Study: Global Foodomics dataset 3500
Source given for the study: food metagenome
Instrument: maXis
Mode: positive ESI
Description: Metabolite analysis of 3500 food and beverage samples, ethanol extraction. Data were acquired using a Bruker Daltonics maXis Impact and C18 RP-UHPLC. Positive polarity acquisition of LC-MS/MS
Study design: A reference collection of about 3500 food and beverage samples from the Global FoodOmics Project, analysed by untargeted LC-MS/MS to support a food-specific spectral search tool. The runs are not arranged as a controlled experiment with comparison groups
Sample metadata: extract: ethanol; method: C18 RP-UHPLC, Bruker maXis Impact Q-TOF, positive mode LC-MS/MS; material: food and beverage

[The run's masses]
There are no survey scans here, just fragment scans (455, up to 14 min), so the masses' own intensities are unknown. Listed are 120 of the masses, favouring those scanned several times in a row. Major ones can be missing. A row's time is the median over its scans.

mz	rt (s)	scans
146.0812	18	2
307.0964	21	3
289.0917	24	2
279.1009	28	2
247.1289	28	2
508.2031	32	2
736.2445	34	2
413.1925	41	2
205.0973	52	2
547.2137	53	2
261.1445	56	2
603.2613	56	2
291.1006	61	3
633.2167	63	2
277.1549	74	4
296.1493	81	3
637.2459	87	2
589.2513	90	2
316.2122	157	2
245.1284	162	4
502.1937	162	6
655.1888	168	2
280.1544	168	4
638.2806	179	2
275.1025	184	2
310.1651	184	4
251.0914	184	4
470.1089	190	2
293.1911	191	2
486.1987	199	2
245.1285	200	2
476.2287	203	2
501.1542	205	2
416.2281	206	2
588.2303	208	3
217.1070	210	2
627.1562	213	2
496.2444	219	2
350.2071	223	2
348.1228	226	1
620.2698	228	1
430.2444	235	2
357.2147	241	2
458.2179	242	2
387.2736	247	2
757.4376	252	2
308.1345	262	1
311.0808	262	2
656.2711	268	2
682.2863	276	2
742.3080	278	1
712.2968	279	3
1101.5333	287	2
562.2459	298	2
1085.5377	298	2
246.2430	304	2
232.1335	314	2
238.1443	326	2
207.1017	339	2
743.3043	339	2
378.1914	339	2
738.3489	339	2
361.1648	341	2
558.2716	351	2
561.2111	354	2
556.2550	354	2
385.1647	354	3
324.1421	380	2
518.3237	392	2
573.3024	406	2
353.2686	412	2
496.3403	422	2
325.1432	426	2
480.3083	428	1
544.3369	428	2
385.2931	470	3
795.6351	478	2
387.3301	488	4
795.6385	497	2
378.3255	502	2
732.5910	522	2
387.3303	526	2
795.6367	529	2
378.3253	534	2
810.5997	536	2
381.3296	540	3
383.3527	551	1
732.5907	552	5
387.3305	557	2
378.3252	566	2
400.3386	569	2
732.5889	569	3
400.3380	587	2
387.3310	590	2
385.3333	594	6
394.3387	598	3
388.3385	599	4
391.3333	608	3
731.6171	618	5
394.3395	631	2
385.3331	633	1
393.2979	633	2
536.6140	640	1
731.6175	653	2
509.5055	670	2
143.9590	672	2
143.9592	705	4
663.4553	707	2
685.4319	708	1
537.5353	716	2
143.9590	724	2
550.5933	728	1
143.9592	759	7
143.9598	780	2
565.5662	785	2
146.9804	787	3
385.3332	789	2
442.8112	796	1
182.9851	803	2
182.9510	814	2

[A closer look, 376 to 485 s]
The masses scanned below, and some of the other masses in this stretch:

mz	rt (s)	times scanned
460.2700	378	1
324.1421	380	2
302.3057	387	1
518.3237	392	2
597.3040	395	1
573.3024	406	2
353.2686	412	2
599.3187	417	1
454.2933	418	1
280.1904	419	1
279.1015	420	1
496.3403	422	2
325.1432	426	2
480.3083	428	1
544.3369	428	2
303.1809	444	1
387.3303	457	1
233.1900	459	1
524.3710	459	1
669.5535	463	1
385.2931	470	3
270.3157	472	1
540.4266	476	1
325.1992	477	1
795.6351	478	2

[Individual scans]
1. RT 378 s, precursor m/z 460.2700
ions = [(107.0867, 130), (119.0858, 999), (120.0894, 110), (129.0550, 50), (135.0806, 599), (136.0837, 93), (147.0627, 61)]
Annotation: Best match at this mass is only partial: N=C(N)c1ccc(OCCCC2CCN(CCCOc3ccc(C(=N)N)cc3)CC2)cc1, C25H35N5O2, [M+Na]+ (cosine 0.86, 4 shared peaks). No formula scored well. By mass alone: 135.0806 C9H11O+, 129.0550 C6H9O3+, 119.0858 C9H11+.

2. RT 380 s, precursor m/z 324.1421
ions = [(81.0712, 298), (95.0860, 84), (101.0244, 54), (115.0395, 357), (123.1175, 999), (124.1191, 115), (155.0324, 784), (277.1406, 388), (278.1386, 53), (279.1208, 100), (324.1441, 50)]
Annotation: Likely formula C14H23NO6 ([M+Na]+, ion C14H23NNaO6+). Confidence 0.96. Likely class: Fatty Acyls.
Peaks: 324.1441 = C14H23NNaO6+ precursor; 279.1208 = C13H20NaO5+ (loss of CH3NO); 155.0324 = C5H8NaO4+; 123.1175 = C9H15+; 115.0395 = C5H7O3+; 101.0244 = C4H5O3+; 95.0860 = C7H11+

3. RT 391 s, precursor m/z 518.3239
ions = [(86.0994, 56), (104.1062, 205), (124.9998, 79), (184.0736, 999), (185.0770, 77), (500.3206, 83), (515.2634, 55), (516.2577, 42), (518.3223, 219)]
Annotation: Likely formula C26H48NO7P ([M+H]+, ion C26H49NO7P+). Confidence 0.79. Likely class: Glycerophospholipids. A better scan would help confirm this.
Peaks: 518.3223 = C26H49NO7P+ precursor; 184.0736 = C5H15NO4P+; 124.9998 = C2H6O4P+; 104.1062 = C5H14NO+

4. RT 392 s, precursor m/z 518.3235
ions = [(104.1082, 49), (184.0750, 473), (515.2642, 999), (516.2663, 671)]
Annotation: Tentative composition C26H49NO7P+. Some main peaks are unassigned, so the spectrum may be mixed.

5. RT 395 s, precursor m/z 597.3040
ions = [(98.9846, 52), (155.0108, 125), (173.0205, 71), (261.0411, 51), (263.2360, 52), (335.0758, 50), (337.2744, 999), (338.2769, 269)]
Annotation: Tentatively the lipid LPI 18:2 (C27H49O12P, [M+H]+). Confidence 0.67.
Peaks: 337.2744 = C21H37O3+; 173.0205 = C3H10O6P+; 155.0108 = C3H8O5P+; 98.9846 = H4O4P+

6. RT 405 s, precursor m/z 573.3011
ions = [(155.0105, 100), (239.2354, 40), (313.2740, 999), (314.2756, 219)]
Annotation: Probably LPI 16:0, C25H49O12P, as [M+H]+. Confidence 0.90.
Peaks: 313.2740 = C19H37O3+; 155.0105 = C3H8O5P+

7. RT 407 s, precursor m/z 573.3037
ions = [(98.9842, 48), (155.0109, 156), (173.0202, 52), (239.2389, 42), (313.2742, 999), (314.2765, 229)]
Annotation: Probably LPI 16:0, C25H49O12P, as [M+H]+. Confidence 0.90.
Peaks: 313.2742 = C19H37O3+; 173.0202 = C3H10O6P+; 155.0109 = C3H8O5P+; 98.9842 = H4O4P+

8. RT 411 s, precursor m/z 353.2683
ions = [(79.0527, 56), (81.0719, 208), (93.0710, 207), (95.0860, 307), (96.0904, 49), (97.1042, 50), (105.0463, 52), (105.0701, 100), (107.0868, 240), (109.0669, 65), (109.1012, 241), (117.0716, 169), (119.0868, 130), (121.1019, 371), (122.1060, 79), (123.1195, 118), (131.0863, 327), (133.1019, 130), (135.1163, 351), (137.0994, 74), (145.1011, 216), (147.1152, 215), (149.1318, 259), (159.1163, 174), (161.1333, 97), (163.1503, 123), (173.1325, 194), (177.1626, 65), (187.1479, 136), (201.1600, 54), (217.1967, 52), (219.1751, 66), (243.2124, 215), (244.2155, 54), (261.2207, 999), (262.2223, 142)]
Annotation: Likely formula C21H36O4 ([M+H]+, ion C21H37O4+). Confidence 0.97. Likely class: Fatty Acyls.
Peaks: 261.2207 = C18H29O+ (loss of C3H8O3); 219.1751 = C15H23O+; 187.1479 = C14H19+; 173.1325 = C13H17+; 161.1333 = C12H17+; 159.1163 = C12H15+; 149.1318 = C11H17+; 145.1011 = C11H13+; 135.1163 = C10H15+; 133.1019 = C10H13+; 131.0863 = C10H11+; 121.1019 = C9H13+; 109.1012 = C8H13+; 105.0701 = C8H9+; 95.0860 = C7H11+; 93.0710 = C7H9+

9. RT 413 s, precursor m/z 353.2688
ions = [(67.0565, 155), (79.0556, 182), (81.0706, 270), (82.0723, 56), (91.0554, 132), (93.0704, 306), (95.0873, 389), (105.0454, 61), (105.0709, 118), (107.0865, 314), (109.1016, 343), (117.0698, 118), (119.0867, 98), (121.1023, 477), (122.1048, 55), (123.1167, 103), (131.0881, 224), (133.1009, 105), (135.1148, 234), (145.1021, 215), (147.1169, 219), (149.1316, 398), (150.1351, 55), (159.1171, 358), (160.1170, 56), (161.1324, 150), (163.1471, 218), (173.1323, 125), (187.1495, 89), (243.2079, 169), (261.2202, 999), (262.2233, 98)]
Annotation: Composition C21H37O4+; not identified further. A better scan would help confirm this. Confidence 0.98.
Peaks: 173.1323 = C13H17+; 161.1324 = C12H17+; 159.1171 = C12H15+; 147.1169 = C11H15+; 145.1021 = C11H13+; 133.1009 = C10H13+; 123.1167 = C9H15+; 121.1023 = C9H13+; 117.0698 = C9H9+; 109.1016 = C8H13+; 107.0865 = C8H11+; 105.0709 = C8H9+; 93.0704 = C7H9+; 81.0706 = C6H9+

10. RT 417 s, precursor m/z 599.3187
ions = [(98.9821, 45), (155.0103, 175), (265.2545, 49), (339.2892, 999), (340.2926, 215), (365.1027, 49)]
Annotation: Probably LPI 18:1, C27H51O12P, as [M+H]+. A better scan would help confirm this. Confidence 0.84.
Peaks: 339.2892 = C21H39O3+; 155.0103 = C3H8O5P+

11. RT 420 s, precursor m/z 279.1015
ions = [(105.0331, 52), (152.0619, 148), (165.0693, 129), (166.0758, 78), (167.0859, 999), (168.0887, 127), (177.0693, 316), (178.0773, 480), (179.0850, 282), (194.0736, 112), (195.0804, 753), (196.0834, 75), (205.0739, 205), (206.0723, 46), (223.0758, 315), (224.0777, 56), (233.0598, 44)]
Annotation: Composition C18H15O3+; not identified further. Confidence 1.00.
Peaks: 233.0598 = C16H9O2+ (loss of C2H6O); 223.0758 = C15H11O2+ (loss of C3H4O); 195.0804 = C14H11O+ (loss of C4H4O2); 194.0736 = C14H10O+•; 179.0850 = C14H11+; 178.0773 = C14H10+•; 177.0693 = C14H9+; 167.0859 = C13H11+; 165.0693 = C13H9+; 152.0619 = C12H8+•; 105.0331 = C7H5O+

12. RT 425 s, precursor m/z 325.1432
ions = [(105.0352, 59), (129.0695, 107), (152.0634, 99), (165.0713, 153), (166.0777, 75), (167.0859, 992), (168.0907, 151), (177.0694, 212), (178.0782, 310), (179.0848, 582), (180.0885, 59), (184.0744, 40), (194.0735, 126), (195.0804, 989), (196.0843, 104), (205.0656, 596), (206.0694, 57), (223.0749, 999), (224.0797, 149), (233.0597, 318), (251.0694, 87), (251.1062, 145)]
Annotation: Likely formula C20H20O4 ([M+H]+, ion C20H21O4+). Confidence 0.95.
Possible structures for C20H20O4 [M+H]+ (probability): diethyl (E)-2,3-diphenylbut-2-enedioate, CCOC(=O)C(=C(C(=O)OCC)c1ccccc1)c1ccccc1 (34%); none of these (66%)
Peaks: 251.1062 = C17H15O2+ (loss of C3H6O2); 223.0749 = C15H11O2+; 205.0656 = C15H9O+; 195.0804 = C14H11O+; 194.0735 = C14H10O+•; 179.0848 = C14H11+; 178.0782 = C14H10+•; 177.0694 = C14H9+; 167.0859 = C13H11+; 129.0695 = C10H9+

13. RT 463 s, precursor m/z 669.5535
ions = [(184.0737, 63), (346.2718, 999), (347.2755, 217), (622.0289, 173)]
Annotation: Tentative composition C40H74N2NaO4+. Confidence 0.88.
Peaks: 346.2718 = C20H37NNaO2+

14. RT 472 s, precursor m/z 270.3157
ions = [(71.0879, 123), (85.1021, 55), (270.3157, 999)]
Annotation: Composition C18H40N+; not identified further. A better scan would help confirm this.

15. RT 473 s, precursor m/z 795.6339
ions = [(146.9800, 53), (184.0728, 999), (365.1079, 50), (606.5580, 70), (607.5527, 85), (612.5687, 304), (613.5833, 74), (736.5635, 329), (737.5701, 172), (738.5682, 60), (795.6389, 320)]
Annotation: Tentative composition C44H89N2NaO6P+. Confidence 0.90.
Peaks: 795.6389 = C44H89N2NaO6P+ precursor; 736.5635 = C41H80NNaO6P+ (loss of C3H9N); 612.5687 = C39H75NNaO2+; 607.5527 = C34H76N2O4P+; 606.5580 = C35H77NO4P+

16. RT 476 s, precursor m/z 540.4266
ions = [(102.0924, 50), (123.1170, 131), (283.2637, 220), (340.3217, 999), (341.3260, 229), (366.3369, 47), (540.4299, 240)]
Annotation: Likely formula C31H57NO6 ([M+H]+, ion C31H58NO6+). Confidence 0.81. Likely class: Fatty Acyls.
Possible structures for C31H57NO6 [M+H]+ (probability): CCCCCCCCCCCCCCCC(=O)OCCN1C(C)(C)CC(OC(=O)CCC(=O)O)CC1(C)C (in silico) (23%); none of these (77%)
Peaks: 540.4299 = C31H58NO6+ precursor; 366.3369 = C23H44NO2+; 340.3217 = C21H42NO2+; 283.2637 = C18H35O2+; 123.1170 = C9H15+; 102.0924 = C5H12NO+

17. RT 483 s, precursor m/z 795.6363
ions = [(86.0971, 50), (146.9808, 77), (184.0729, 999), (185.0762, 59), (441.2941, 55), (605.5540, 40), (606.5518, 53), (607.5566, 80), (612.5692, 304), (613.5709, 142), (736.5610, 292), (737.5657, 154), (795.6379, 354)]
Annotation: Tentative composition C44H89N2NaO6P+. Confidence 0.90.
Peaks: 795.6379 = C44H89N2NaO6P+ precursor; 736.5610 = C41H80NNaO6P+ (loss of C3H9N); 612.5692 = C39H75NNaO2+; 86.0971 = C5H12N+

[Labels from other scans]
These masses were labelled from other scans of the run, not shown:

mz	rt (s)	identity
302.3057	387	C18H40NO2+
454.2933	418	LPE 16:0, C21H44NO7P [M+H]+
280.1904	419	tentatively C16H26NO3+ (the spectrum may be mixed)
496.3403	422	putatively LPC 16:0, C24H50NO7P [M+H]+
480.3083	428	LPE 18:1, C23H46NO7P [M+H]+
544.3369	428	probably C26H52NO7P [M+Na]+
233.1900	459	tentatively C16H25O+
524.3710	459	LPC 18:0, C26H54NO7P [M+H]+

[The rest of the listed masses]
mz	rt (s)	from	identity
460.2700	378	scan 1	not assigned
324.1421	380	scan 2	probably C14H23NO6 [M+Na]+
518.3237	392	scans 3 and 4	probably C26H48NO7P [M+H]+
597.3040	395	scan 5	tentatively LPI 18:2, C27H49O12P [M+H]+
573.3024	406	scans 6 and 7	likely LPI 16:0, C25H49O12P [M+H]+
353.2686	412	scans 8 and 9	probably C21H36O4 [M+H]+
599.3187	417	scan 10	likely LPI 18:1, C27H51O12P [M+H]+
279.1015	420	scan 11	C18H15O3+
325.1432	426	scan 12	probably C20H20O4 [M+H]+
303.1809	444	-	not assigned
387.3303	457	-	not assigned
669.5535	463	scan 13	tentatively C40H74N2NaO4+
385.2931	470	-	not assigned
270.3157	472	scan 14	probably C18H40N+
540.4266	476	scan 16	probably C31H57NO6 [M+H]+
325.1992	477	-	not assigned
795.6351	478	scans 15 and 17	tentatively C44H89N2NaO6P+